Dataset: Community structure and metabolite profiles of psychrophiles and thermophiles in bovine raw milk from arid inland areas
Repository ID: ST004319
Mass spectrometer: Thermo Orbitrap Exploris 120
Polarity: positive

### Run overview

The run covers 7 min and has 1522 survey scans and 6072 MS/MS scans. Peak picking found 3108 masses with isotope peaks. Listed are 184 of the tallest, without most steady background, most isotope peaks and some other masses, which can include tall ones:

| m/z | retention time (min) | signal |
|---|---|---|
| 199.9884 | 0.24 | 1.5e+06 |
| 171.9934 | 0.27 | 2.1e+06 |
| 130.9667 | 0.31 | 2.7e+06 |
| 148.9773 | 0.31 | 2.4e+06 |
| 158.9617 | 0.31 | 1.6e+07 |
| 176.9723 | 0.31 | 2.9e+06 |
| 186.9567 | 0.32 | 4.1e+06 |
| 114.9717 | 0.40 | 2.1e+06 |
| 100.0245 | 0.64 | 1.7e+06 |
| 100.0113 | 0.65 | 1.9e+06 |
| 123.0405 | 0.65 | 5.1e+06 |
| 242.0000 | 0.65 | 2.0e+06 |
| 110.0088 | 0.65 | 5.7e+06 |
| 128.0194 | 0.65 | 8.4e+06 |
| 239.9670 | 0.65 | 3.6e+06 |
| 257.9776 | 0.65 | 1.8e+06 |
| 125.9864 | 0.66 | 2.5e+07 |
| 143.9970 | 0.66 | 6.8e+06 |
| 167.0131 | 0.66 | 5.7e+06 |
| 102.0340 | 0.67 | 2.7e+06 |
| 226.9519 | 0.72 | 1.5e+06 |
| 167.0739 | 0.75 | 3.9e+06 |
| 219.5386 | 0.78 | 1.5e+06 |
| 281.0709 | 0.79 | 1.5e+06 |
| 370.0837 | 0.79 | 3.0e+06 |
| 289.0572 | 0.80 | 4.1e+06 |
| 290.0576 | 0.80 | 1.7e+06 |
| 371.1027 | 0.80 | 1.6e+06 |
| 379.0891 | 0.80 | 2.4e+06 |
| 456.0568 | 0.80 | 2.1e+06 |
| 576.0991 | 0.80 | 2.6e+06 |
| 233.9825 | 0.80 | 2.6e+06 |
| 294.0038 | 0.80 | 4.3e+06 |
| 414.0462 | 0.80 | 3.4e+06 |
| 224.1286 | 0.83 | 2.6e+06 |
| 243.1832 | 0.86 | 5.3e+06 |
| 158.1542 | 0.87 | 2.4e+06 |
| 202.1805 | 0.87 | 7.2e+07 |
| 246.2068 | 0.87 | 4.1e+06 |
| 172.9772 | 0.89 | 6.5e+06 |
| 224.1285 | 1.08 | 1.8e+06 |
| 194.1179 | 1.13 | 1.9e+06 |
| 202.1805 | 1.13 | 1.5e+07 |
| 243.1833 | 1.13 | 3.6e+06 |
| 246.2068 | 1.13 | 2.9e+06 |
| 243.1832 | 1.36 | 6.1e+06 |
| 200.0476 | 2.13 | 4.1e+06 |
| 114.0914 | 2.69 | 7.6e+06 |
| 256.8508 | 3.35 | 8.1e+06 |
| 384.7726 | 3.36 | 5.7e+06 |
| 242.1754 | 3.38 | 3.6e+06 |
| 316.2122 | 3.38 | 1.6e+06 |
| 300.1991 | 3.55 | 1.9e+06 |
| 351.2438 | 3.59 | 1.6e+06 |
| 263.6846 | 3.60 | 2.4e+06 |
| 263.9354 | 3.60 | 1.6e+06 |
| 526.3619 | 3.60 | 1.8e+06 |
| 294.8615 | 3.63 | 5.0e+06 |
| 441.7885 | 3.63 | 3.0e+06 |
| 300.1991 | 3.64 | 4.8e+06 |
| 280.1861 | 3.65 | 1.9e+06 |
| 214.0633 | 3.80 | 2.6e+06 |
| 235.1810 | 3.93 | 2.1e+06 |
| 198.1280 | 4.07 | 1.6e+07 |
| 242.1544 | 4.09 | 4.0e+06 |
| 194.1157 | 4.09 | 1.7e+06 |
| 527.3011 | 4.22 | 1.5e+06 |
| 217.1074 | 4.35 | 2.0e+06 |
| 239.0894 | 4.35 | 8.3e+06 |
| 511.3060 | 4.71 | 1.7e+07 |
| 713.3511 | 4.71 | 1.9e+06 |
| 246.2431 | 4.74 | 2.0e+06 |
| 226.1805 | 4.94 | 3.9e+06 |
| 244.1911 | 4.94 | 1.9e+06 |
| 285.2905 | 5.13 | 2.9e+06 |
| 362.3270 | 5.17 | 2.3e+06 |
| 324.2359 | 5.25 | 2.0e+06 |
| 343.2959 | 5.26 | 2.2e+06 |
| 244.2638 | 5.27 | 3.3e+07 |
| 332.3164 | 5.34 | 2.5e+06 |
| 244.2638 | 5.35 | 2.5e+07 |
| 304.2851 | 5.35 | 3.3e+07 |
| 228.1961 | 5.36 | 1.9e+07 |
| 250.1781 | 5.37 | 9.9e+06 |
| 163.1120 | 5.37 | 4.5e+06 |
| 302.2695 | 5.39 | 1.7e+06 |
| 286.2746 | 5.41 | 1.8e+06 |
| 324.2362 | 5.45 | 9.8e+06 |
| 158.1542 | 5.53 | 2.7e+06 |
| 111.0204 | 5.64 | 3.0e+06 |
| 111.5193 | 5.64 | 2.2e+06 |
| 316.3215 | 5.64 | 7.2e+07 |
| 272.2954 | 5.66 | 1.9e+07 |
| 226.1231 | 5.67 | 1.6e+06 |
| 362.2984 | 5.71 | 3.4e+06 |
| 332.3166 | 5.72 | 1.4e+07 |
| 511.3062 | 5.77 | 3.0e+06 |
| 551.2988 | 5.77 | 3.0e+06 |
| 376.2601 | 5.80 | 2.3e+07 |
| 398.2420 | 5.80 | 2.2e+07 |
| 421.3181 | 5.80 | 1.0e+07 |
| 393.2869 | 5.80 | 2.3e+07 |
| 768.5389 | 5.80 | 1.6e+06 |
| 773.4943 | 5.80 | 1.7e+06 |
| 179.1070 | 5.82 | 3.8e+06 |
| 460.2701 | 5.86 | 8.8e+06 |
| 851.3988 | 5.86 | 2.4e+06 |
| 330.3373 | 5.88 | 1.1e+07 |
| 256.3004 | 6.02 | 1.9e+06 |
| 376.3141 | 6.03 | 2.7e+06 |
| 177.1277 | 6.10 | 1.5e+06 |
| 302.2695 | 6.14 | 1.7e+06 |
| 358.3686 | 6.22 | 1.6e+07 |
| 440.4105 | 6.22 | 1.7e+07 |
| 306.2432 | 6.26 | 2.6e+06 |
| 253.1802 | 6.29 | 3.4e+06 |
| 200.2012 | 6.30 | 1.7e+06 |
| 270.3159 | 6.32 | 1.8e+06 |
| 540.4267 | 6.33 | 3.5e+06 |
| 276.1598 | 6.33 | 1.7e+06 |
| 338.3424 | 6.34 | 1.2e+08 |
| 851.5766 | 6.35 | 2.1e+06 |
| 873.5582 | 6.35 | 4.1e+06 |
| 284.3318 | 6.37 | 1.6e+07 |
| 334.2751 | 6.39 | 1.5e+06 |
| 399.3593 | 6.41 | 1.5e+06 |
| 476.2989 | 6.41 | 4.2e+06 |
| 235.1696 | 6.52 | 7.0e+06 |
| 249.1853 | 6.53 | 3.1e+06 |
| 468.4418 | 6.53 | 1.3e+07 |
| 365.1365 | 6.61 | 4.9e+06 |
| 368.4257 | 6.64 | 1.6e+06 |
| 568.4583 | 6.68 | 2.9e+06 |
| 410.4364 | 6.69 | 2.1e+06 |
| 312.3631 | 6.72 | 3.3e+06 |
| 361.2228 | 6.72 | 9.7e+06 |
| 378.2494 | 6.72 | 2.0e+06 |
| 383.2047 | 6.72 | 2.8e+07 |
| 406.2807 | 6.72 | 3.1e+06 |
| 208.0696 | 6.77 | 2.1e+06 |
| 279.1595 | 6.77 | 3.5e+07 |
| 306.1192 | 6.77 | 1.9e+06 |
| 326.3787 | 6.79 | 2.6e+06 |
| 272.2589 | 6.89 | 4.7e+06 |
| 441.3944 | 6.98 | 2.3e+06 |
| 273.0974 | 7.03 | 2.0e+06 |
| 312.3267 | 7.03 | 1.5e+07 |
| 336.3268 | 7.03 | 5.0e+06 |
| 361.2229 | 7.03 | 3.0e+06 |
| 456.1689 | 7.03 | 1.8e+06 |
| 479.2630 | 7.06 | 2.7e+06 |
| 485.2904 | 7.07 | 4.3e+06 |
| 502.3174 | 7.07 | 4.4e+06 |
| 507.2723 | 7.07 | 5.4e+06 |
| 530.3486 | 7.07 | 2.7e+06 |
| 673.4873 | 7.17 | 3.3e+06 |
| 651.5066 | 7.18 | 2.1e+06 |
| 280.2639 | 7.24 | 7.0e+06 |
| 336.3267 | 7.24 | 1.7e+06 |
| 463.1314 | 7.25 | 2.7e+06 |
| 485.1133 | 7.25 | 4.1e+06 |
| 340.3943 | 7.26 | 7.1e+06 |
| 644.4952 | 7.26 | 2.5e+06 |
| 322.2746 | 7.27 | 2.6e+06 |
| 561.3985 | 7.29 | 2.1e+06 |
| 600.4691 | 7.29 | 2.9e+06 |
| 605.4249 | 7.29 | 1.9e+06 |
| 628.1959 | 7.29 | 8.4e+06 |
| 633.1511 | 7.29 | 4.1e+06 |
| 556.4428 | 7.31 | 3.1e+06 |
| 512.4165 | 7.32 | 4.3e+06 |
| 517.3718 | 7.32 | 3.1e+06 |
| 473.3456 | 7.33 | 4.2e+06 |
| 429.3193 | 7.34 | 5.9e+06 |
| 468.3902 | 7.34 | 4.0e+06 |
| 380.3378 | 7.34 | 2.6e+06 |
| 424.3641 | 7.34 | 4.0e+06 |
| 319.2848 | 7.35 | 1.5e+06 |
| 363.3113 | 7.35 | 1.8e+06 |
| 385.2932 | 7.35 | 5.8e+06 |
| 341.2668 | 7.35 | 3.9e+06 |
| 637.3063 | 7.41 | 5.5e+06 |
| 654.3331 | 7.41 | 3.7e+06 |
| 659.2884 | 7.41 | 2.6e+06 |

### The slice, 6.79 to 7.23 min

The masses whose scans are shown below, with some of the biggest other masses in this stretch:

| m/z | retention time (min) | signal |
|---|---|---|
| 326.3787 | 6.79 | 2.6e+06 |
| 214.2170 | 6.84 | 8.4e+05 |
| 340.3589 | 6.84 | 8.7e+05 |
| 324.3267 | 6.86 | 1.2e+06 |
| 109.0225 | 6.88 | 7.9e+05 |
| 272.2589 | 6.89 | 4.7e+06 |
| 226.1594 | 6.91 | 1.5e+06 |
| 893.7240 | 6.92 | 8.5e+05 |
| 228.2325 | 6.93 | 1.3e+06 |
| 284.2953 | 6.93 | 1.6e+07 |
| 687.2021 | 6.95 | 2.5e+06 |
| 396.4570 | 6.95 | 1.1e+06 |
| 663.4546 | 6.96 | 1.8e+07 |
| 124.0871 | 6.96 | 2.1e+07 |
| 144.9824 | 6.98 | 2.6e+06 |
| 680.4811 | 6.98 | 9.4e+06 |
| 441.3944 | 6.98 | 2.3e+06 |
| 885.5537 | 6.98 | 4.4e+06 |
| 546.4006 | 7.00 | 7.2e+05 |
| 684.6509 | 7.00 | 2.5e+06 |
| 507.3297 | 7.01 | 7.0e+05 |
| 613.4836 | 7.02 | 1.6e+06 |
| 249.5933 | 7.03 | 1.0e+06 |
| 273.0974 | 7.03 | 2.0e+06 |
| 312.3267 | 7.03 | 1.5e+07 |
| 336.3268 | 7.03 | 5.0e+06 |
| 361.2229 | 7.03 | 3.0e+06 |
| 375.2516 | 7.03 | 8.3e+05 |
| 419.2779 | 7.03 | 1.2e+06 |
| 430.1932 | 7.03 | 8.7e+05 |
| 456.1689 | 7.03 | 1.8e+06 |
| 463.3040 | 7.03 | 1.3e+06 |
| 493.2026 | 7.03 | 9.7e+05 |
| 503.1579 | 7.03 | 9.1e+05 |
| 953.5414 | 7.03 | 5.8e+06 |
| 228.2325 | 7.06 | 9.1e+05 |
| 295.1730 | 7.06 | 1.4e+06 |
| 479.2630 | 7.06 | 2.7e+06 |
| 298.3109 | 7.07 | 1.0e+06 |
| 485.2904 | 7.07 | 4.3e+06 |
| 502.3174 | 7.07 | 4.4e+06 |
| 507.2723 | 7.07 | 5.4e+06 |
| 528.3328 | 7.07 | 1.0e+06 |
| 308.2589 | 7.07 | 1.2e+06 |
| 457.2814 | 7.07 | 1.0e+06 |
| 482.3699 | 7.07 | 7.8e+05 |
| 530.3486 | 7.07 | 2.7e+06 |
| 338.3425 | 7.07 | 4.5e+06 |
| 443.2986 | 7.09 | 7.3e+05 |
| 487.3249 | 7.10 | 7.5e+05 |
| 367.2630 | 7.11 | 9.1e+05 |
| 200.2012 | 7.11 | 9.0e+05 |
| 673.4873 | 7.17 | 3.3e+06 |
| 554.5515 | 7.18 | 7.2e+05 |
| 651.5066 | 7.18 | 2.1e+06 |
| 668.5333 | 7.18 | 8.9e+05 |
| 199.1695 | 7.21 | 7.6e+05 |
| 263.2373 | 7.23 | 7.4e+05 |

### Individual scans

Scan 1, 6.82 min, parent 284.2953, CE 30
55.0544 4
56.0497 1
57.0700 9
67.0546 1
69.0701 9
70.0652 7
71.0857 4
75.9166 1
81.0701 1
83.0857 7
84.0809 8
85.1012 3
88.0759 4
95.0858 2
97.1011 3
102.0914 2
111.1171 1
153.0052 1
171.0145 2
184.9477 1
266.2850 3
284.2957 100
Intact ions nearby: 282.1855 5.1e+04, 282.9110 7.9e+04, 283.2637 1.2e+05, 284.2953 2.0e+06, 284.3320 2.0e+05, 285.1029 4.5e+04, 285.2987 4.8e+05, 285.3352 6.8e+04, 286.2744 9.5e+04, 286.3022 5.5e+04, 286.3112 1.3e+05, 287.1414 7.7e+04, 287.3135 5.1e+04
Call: The ion is C18H38NO+. Estimated probability 1.00.
Peak assignments:
284.2957: precursor
266.2850: C18H36N+ loss of H2O
111.1171: C8H15+
102.0914: C5H12NO+
97.1011: C7H13+
95.0858: C7H11+
88.0759: C4H10NO+
85.1012: C6H13+
84.0809: C5H10N+
83.0857: C6H11+
81.0701: C6H9+
71.0857: C5H11+
70.0652: C4H8N+
69.0701: C5H9+
67.0546: C5H7+
57.0700: C4H9+
56.0497: C3H6N+
55.0544: C4H7+

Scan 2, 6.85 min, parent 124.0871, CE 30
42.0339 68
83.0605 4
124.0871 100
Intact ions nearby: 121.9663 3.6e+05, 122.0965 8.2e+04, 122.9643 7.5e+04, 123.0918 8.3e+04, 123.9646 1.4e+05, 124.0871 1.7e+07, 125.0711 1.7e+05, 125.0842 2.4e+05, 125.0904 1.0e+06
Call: Ion C6H10N3+, likely [M+H]+ of C6H9N3; structure open. Estimated probability 0.92.
Candidates for C6H9N3 [M+H]+, with the chance of each:
2,4,6-trimethyl-1,3,5-triazine, Cc1nc(C)nc(C)n1: 0.43
3,3'-Iminobispropanenitrile, N#CCCNCCC#N: 0.10
2,5-dimethylpyrimidin-4-amine, Cc1ncc(C)c(N)n1: 0.03
something else: 0.44
Peak assignments:
124.0871: precursor
83.0605: C4H7N2+ loss of C2H3N
42.0339: C2H4N+ loss of C4H6N2

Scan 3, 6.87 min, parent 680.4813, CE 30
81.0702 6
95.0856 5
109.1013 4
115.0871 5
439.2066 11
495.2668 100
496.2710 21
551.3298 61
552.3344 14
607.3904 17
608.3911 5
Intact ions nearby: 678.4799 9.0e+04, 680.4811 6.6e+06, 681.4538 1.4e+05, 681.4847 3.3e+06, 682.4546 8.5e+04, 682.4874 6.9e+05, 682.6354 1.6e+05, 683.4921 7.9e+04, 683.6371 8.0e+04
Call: Tentatively Tris(2,4-di-tert-butylphenyl)phosphate, CC(C)(C)c1ccc(OP(=O)(Oc2ccc(C(C)(C)C)cc2C(C)(C)C)Oc2ccc(C(C)(C)C)cc2C(C)(C)C)c(C(C)(C)C)c1 (C42H63O4P, [M+NH4]+). Estimated probability 0.61.
Candidates for C42H63O4P [M+NH4]+, with the chance of each:
Tris(2,4-di-tert-butylphenyl)phosphate, CC(C)(C)c1ccc(OP(=O)(Oc2ccc(C(C)(C)C)cc2C(C)(C)C)Oc2ccc(C(C)(C)C)cc2C(C)(C)C)c(C(C)(C)C)c1: 0.61
something else: 0.39
Peak assignments:
607.3904: C38H56O4P+ loss of C4H11N
551.3298: C34H48O4P+
495.2668: C30H40O4P+
95.0856: C7H11+
81.0702: C6H9+

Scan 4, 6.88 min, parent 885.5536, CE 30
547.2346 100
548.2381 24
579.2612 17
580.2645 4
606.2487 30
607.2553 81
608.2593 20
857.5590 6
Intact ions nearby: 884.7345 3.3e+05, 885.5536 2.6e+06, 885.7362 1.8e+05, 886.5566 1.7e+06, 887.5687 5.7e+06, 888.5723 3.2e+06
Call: Ion C55H73N4O6+, likely [M+H]+ of C55H72N4O6; structure open. Estimated probability 0.89. Class: Tetrapyrroles and derivatives.
Peak assignments:
857.5590: C54H73N4O5+ loss of CO
607.2553: C35H35N4O6+
606.2487: C35H34N4O6+•
579.2612: C34H35N4O5+
547.2346: C33H31N4O4+

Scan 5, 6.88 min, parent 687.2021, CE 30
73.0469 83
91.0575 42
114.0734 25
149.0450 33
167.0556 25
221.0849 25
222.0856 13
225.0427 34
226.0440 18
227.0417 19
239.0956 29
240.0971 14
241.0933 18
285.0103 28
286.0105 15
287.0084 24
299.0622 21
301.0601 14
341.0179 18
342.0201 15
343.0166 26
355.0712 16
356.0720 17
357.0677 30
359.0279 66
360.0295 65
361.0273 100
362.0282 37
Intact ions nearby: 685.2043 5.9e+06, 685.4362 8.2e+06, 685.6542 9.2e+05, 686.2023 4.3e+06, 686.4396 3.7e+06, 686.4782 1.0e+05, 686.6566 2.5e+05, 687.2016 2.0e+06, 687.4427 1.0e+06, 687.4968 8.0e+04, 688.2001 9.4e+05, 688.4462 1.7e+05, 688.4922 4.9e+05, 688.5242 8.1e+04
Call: Likely siloxane background ion. Estimated probability 0.95. The spectrum may be mixed.

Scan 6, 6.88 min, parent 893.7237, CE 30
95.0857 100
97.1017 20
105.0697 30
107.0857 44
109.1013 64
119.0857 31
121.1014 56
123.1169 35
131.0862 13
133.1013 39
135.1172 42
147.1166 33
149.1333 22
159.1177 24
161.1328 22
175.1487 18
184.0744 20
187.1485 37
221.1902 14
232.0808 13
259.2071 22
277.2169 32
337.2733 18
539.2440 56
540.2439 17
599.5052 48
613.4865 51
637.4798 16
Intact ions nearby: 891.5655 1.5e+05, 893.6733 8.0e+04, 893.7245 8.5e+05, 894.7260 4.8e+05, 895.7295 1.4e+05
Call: Tentative composition C57H97O7+. This ion alone may not settle the call. Estimated probability 0.62.
Peak assignments:
599.5052: C39H67O4+
337.2733: C21H37O3+
277.2169: C18H29O2+
221.1902: C15H25O+
187.1485: C14H19+
175.1487: C13H19+
161.1328: C12H17+
159.1177: C12H15+
149.1333: C11H17+
147.1166: C11H15+
135.1172: C10H15+
133.1013: C10H13+
131.0862: C10H11+
123.1169: C9H15+
121.1014: C9H13+
119.0857: C9H11+
109.1013: C8H13+
107.0857: C8H11+
105.0697: C8H9+
97.1017: C7H13+
95.0857: C7H11+

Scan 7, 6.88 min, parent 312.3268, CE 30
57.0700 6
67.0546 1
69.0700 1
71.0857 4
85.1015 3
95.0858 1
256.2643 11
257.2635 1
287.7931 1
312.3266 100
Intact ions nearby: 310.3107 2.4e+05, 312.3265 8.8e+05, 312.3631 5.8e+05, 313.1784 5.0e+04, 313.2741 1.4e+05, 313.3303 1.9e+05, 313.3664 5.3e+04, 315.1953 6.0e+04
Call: Ion C20H42NO+, likely [M+H]+ of C20H41NO; structure open. Estimated probability 0.98.
Peak assignments:
312.3266: precursor
256.2643: C16H34NO+ loss of C4H8
95.0858: C7H11+
85.1015: C6H13+
71.0857: C5H11+
69.0700: C5H9+
67.0546: C5H7+
57.0700: C4H9+

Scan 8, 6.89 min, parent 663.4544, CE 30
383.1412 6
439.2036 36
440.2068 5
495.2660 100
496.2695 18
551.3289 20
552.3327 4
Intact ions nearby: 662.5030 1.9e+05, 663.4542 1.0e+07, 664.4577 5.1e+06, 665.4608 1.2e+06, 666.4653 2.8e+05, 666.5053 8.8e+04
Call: [M+H]+ of C42H63O4P, probably Tris(2,4-di-tert-butylphenyl)phosphate, CC(C)(C)c1ccc(OP(=O)(Oc2ccc(C(C)(C)C)cc2C(C)(C)C)Oc2ccc(C(C)(C)C)cc2C(C)(C)C)c(C(C)(C)C)c1. Estimated probability 0.83. Class: Organic phosphoric acids and derivatives.
Candidates for C42H63O4P [M+H]+, with the chance of each:
Tris(2,4-di-tert-butylphenyl)phosphate, CC(C)(C)c1ccc(OP(=O)(Oc2ccc(C(C)(C)C)cc2C(C)(C)C)Oc2ccc(C(C)(C)C)cc2C(C)(C)C)c(C(C)(C)C)c1: 0.83
something else: 0.17
Peak assignments:
551.3289: C34H48O4P+
495.2660: C30H40O4P+
439.2036: C26H32O4P+
383.1412: C22H24O4P+

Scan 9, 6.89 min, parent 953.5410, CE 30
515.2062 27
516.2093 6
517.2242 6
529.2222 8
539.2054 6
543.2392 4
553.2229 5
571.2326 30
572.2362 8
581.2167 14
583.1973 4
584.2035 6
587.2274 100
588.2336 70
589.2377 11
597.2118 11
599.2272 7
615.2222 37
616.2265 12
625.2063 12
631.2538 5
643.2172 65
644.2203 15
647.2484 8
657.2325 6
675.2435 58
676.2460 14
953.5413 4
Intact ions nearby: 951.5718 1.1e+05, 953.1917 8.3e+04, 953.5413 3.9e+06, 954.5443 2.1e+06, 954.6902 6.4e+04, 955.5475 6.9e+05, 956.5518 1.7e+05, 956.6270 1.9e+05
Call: Tentative composition C56H74N4NaO8+. This ion alone may not settle the call. Estimated probability 0.63.
Peak assignments:
953.5413: precursor
675.2435: C36H36N4NaO8+
657.2325: C36H34N4NaO7+
647.2484: C35H36N4NaO7+
643.2172: C35H32N4NaO7+
631.2538: C35H36N4NaO6+
625.2063: C35H30N4NaO6+
615.2222: C34H32N4NaO6+
599.2272: C34H32N4NaO5+
597.2118: C34H30N4NaO5+
587.2274: C33H32N4NaO5+
584.2035: C32H30N3O8+

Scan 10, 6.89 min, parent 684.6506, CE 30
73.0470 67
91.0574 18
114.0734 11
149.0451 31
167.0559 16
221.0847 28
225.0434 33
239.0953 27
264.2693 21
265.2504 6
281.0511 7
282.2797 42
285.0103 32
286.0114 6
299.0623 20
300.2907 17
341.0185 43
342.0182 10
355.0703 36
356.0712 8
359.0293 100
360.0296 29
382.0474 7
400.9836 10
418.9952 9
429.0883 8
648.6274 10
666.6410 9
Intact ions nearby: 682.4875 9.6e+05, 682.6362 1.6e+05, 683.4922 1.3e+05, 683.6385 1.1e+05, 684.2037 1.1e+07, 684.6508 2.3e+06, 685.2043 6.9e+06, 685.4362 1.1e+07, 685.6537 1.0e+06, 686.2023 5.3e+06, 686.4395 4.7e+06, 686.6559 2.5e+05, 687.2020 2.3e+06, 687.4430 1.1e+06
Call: Tentative composition C42H86NO5+. Much of the strong signal is not assigned to this ion. The spectrum may be mixed.

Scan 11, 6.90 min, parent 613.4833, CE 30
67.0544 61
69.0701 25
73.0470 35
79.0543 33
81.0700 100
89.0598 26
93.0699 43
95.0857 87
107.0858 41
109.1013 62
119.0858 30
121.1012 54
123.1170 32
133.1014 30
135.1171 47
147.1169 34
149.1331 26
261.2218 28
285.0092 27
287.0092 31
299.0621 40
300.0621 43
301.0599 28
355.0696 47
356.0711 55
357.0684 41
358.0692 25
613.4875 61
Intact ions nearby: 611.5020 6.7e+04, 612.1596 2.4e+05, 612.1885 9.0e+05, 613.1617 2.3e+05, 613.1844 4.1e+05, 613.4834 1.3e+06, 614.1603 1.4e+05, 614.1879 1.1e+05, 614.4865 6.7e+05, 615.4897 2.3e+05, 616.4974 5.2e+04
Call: Level 3: C39H64O5 | [M+H]+ | DG 36:6 or isomer.
Peak assignments:
613.4875: precursor
261.2218: C18H29O+
149.1331: C11H17+
147.1169: C11H15+
135.1171: C10H15+
133.1014: C10H13+
123.1170: C9H15+
121.1012: C9H13+
119.0858: C9H11+
109.1013: C8H13+
107.0858: C8H11+
95.0857: C7H11+
93.0699: C7H9+
81.0700: C6H9+
79.0543: C6H7+
69.0701: C5H9+
67.0544: C5H7+

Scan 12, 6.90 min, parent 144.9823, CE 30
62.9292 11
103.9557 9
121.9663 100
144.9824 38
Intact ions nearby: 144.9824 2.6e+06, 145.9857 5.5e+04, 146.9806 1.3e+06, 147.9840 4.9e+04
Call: Likely inorganic or metal-containing ion. Estimated probability 0.80.

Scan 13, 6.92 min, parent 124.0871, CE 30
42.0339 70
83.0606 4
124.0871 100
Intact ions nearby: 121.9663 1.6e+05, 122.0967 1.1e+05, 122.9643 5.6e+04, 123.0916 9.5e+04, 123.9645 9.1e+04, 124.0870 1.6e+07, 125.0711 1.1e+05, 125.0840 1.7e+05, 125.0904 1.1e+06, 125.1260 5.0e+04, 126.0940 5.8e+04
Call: Ion C6H10N3+, likely [M+H]+ of C6H9N3; structure open. Estimated probability 0.92.
Candidates for C6H9N3 [M+H]+, with the chance of each:
2,4,6-trimethyl-1,3,5-triazine, Cc1nc(C)nc(C)n1: 0.43
3,3'-Iminobispropanenitrile, N#CCCNCCC#N: 0.10
2,5-dimethylpyrimidin-4-amine, Cc1ncc(C)c(N)n1: 0.03
something else: 0.44
Peak assignments:
124.0871: precursor
83.0606: C4H7N2+ loss of C2H3N
42.0339: C2H4N+ loss of C4H6N2

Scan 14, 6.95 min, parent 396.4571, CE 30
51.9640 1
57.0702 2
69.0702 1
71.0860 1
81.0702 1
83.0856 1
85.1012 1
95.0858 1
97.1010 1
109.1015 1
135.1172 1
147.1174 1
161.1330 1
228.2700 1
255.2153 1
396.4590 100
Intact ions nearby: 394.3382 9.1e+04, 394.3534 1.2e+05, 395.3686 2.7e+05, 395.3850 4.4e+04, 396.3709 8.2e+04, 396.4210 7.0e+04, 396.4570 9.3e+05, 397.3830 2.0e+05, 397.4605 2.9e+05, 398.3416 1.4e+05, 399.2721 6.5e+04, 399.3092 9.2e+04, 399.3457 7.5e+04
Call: Tentative composition C27H58N+.

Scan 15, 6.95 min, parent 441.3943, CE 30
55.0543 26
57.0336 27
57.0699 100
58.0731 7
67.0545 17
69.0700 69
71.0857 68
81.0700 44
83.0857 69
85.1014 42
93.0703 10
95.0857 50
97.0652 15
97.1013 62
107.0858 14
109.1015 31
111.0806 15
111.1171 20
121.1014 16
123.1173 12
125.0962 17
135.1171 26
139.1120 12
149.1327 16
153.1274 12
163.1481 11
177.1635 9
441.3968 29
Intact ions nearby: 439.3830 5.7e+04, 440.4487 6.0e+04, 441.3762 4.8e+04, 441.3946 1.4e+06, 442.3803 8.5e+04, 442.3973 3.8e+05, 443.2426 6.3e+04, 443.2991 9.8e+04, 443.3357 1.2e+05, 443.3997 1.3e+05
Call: Tentatively the lipid MG 24:1 (C27H52O4, [M+H]+). Estimated probability 0.67.
Peak assignments:
441.3968: precursor
177.1635: C13H21+
163.1481: C12H19+
153.1274: C10H17O+
149.1327: C11H17+
139.1120: C9H15O+
135.1171: C10H15+
125.0962: C8H13O+
123.1173: C9H15+
121.1014: C9H13+
111.1171: C8H15+
111.0806: C7H11O+
109.1015: C8H13+
107.0858: C8H11+
97.1013: C7H13+
97.0652: C6H9O+
95.0857: C7H11+
93.0703: C7H9+
85.1014: C6H13+
83.0857: C6H11+
81.0700: C6H9+
71.0857: C5H11+
69.0700: C5H9+
67.0545: C5H7+
57.0699: C4H9+
57.0336: C3H5O+
55.0543: C4H7+

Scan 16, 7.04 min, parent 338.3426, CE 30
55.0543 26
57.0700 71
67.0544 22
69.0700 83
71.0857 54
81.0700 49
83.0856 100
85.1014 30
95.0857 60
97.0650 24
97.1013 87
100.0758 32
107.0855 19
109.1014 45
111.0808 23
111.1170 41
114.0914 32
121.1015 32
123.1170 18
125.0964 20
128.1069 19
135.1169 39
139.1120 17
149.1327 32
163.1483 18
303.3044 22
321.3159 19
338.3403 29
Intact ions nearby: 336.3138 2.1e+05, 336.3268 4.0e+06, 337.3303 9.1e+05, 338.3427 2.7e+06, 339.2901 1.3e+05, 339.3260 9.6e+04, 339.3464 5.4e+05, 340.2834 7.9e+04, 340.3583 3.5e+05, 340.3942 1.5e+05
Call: Lipid FA 22:1 amide (C22H43NO, [M+H]+), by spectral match. Double-bond position and branching are not determined. (fatty acid amide).
Peak assignments:
338.3403: precursor
321.3159: C22H41O+ loss of NH3
303.3044: C22H39+ loss of H2O + NH3
163.1483: C12H19+
149.1327: C11H17+
139.1120: C9H15O+
135.1169: C10H15+
128.1069: C7H14NO+
125.0964: C8H13O+
123.1170: C9H15+
121.1015: C9H13+
114.0914: C6H12NO+
111.1170: C8H15+
111.0808: C7H11O+
109.1014: C8H13+
107.0855: C8H11+
100.0758: C5H10NO+
97.1013: C7H13+
97.0650: C6H9O+
95.0857: C7H11+
85.1014: C6H13+
83.0856: C6H11+
81.0700: C6H9+
71.0857: C5H11+
69.0700: C5H9+
67.0544: C5H7+
57.0700: C4H9+
55.0543: C4H7+

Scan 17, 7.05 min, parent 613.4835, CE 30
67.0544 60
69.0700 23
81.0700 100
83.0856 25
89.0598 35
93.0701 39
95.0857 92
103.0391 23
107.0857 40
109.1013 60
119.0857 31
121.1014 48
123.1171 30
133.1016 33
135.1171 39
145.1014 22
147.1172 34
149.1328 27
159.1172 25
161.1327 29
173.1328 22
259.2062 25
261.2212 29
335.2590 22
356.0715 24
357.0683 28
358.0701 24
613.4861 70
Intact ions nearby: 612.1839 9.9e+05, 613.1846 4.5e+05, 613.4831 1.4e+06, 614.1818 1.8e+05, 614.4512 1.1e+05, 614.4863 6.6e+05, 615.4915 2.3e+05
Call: The ion is C39H65O5+. Estimated probability 1.00.
Peak assignments:
613.4861: precursor
335.2590: C21H35O3+
261.2212: C18H29O+
259.2062: C18H27O+
173.1328: C13H17+
161.1327: C12H17+
159.1172: C12H15+
149.1328: C11H17+
147.1172: C11H15+
145.1014: C11H13+
135.1171: C10H15+
133.1016: C10H13+
123.1171: C9H15+
121.1014: C9H13+
119.0857: C9H11+
109.1013: C8H13+
107.0857: C8H11+
103.0391: C4H7O3+
95.0857: C7H11+
93.0701: C7H9+
83.0856: C6H11+
81.0700: C6H9+
69.0700: C5H9+
67.0544: C5H7+

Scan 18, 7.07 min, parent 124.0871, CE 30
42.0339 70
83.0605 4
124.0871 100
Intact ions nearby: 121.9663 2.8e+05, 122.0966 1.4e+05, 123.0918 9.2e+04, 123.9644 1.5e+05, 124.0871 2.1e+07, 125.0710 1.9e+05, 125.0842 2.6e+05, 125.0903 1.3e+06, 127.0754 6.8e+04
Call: Ion C6H10N3+, likely [M+H]+ of C6H9N3; structure open. Estimated probability 0.92.
Candidates for C6H9N3 [M+H]+, with the chance of each:
2,4,6-trimethyl-1,3,5-triazine, Cc1nc(C)nc(C)n1: 0.43
3,3'-Iminobispropanenitrile, N#CCCNCCC#N: 0.10
2,5-dimethylpyrimidin-4-amine, Cc1ncc(C)c(N)n1: 0.03
something else: 0.44
Peak assignments:
124.0871: precursor
83.0605: C4H7N2+ loss of C2H3N
42.0339: C2H4N+ loss of C4H6N2

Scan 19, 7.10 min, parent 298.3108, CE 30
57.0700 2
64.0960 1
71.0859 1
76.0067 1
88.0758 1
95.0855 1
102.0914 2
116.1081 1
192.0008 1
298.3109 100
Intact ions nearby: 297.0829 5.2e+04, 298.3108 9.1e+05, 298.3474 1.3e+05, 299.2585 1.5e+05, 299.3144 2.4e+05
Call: Ion C19H40NO+, likely [M+H]+ of C19H39NO; structure open. Estimated probability 0.93.
Peak assignments:
298.3109: precursor
116.1081: C6H14NO+
102.0914: C5H12NO+
95.0855: C7H11+
88.0758: C4H10NO+
71.0859: C5H11+
57.0700: C4H9+

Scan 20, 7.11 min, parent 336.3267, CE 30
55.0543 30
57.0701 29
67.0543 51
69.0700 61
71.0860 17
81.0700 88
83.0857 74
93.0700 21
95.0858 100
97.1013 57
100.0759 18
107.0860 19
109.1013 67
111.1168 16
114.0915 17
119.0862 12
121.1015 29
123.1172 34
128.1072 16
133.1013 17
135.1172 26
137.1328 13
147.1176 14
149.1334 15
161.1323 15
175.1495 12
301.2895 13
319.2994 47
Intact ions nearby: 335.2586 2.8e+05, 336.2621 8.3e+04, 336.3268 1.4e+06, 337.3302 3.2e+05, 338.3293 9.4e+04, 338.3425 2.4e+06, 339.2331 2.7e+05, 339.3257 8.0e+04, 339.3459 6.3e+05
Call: Ion C22H42NO+, likely [M+H]+ of C22H41NO; structure open. Estimated probability 0.92.
Peak assignments:
319.2994: C22H39O+ loss of NH3
301.2895: C22H37+ loss of H2O + NH3
161.1323: C12H17+
149.1334: C11H17+
147.1176: C11H15+
137.1328: C10H17+
135.1172: C10H15+
133.1013: C10H13+
128.1072: C7H14NO+
123.1172: C9H15+
121.1015: C9H13+
119.0862: C9H11+
114.0915: C6H12NO+
111.1168: C8H15+
109.1013: C8H13+
107.0860: C8H11+
100.0759: C5H10NO+
97.1013: C7H13+
95.0858: C7H11+
93.0700: C7H9+
83.0857: C6H11+
81.0700: C6H9+
71.0860: C5H11+
69.0700: C5H9+
67.0543: C5H7+
57.0701: C4H9+
55.0543: C4H7+

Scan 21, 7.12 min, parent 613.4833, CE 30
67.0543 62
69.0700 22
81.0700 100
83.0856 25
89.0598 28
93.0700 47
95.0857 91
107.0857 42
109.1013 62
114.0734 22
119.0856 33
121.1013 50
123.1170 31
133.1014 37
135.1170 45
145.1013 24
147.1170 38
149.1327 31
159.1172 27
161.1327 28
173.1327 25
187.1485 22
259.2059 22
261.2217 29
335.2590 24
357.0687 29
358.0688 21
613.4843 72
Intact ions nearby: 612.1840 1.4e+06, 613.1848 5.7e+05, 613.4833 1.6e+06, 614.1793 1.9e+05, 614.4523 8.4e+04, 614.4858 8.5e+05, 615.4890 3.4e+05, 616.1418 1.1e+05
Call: The ion is C39H65O5+. Estimated probability 1.00. Class: Glycerolipids.
Peak assignments:
613.4843: precursor
335.2590: C21H35O3+
261.2217: C18H29O+
259.2059: C18H27O+
187.1485: C14H19+
173.1327: C13H17+
161.1327: C12H17+
159.1172: C12H15+
149.1327: C11H17+
147.1170: C11H15+
145.1013: C11H13+
135.1170: C10H15+
133.1014: C10H13+
123.1170: C9H15+
121.1013: C9H13+
119.0856: C9H11+
109.1013: C8H13+
107.0857: C8H11+
95.0857: C7H11+
93.0700: C7H9+
83.0856: C6H11+
81.0700: C6H9+
69.0700: C5H9+
67.0543: C5H7+

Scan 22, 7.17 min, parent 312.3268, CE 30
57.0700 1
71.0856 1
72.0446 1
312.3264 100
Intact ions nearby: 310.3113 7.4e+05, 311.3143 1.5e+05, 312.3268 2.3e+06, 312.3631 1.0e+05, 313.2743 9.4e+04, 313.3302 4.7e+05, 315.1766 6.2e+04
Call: The ion is C20H42NO+. Estimated probability 0.99.
Candidates for C20H41NO [M+H]+, with the chance of each:
Icosanamide, CCCCCCCCCCCCCCCCCCCC(N)=O: 0.07
N-ethyl-7-methyl-2-(3-methylhexyl)decanamide, CCCC(C)CCCCC(CCC(C)CCC)C(=O)NCC: 0.03
2-(2,2-dimethylhexyl)-N-ethyl-3,3-dimethyloctanamide, CCCCCC(C)(C)C(CC(C)(C)CCCC)C(=O)NCC: 0.03
something else: 0.87
Peak assignments:
312.3264: precursor
72.0446: C3H6NO+
71.0856: C5H11+
57.0700: C4H9+

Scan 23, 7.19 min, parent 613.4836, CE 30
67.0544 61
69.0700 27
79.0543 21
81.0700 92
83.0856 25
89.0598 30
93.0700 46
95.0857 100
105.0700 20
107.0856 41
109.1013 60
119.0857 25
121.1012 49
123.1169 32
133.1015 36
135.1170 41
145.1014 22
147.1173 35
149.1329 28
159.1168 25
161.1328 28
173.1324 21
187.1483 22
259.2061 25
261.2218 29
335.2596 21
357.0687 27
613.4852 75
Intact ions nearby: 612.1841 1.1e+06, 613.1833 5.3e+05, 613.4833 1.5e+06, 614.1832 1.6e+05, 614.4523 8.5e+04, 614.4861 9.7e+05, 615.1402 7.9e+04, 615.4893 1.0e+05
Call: The ion is C39H65O5+. Estimated probability 1.00. Class: Glycerolipids.
Peak assignments:
613.4852: precursor
335.2596: C21H35O3+
261.2218: C18H29O+
259.2061: C18H27O+
187.1483: C14H19+
173.1324: C13H17+
161.1328: C12H17+
159.1168: C12H15+
149.1329: C11H17+
147.1173: C11H15+
145.1014: C11H13+
135.1170: C10H15+
133.1015: C10H13+
123.1169: C9H15+
121.1012: C9H13+
119.0857: C9H11+
109.1013: C8H13+
107.0856: C8H11+
105.0700: C8H9+
95.0857: C7H11+
93.0700: C7H9+
83.0856: C6H11+
81.0700: C6H9+
79.0543: C6H7+
69.0700: C5H9+
67.0544: C5H7+

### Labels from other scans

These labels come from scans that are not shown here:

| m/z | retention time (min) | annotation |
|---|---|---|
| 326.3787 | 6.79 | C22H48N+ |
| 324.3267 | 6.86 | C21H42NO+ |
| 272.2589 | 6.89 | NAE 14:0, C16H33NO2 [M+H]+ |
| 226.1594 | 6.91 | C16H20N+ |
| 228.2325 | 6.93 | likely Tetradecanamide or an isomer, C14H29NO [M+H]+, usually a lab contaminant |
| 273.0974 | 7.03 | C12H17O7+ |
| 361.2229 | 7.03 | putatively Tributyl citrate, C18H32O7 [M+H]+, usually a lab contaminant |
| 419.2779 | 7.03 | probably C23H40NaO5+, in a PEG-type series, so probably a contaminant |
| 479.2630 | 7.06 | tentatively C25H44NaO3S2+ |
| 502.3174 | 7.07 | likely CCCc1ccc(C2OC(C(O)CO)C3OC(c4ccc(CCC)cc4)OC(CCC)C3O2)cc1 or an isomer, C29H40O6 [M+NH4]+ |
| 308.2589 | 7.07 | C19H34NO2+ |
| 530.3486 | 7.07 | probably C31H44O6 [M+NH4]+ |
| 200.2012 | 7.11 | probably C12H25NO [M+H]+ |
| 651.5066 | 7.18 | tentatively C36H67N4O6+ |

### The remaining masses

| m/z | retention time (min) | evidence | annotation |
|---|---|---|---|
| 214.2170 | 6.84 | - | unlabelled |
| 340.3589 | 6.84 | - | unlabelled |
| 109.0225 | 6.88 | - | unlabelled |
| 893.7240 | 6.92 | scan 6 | tentatively C57H97O7+ |
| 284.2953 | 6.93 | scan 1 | C18H38NO+ |
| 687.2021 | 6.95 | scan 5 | probably a siloxane background ion |
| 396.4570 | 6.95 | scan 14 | tentatively C27H58N+ |
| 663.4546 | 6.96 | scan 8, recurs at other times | likely Tris(2,4-di-tert-butylphenyl)phosphate, C42H63O4P [M+H]+, usually a lab contaminant (perhaps background, or a peak's tail) |
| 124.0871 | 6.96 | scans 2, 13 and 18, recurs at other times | probably C6H9N3 [M+H]+ (perhaps background, or a peak's tail) |
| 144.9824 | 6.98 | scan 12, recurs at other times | probably an inorganic or metal-containing ion (perhaps background, or a peak's tail) |
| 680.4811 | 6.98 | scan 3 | tentatively Tris(2,4-di-tert-butylphenyl)phosphate, C42H63O4P [M+NH4]+, usually a lab contaminant |
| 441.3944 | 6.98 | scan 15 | tentatively MG 24:1, C27H52O4 [M+H]+ |
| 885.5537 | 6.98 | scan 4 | probably C55H72N4O6 [M+H]+ |
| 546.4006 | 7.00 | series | likely a PEG-type polymer or detergent, in a series with steps of C2H4O |
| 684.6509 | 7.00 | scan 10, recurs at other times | tentatively C42H86NO5+ (the spectrum may be mixed) (perhaps background, or a peak's tail) |
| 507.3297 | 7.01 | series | likely a PEG-type polymer or detergent, in a series with steps of C2H4O |
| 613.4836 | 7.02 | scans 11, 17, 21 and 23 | tentatively DG 36:6 or an isomer, C39H64O5 [M+H]+ |
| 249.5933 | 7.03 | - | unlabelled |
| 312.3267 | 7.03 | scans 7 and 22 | probably C20H41NO [M+H]+ |
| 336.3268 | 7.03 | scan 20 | probably C22H41NO [M+H]+ |
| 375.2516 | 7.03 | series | likely a PEG-type polymer or detergent, in a series with steps of C2H4O |
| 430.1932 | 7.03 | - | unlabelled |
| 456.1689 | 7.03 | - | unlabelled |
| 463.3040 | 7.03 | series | likely a PEG-type polymer or detergent, in a series with steps of C2H4O |
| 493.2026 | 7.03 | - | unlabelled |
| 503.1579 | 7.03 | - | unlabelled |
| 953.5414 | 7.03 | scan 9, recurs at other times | tentatively C56H74N4NaO8+ (perhaps background, or a peak's tail) |
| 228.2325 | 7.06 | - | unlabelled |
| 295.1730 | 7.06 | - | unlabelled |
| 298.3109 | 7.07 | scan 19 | probably C19H39NO [M+H]+ |
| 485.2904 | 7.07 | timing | probably [M+H]+ of the molecule that gives 502.3174 (C29H40O6) |
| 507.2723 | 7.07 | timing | probably [M+Na]+ of the molecule that gives 502.3174 (C29H40O6) |
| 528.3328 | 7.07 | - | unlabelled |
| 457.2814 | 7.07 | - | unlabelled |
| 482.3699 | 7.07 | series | likely a PEG-type polymer or detergent, in a series with steps of C2H4O |
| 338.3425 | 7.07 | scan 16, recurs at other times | putatively FA 22:1 amide, C22H43NO [M+H]+, usually a lab contaminant (perhaps background, or a peak's tail) |
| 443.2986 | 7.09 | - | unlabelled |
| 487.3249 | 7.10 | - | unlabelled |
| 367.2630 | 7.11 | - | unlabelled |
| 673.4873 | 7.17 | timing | probably [M+Na]+ of the molecule that gives 651.5066 (tentatively C36H66N4O6) |
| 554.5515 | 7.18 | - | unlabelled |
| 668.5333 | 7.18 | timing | probably [M+NH4]+ of the molecule that gives 651.5066 (tentatively C36H66N4O6) |
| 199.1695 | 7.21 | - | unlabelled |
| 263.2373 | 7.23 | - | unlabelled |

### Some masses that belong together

- At 7.07 min, 3 masses probably come from one molecule, likely CCCc1ccc(C2OC(C(O)CO)C3OC(c4ccc(CCC)cc4)OC(CCC)C3O2)cc1 or an isomer (C29H40O6): 502.3174 [M+NH4]+, 485.2904 [M+H]+ and 507.2723 [M+Na]+.
- At 7.18 min, 3 masses probably come from one molecule, C36H66N4O6: 651.5066 [M+H]+, 673.4873 [M+Na]+ and 668.5333 [M+NH4]+.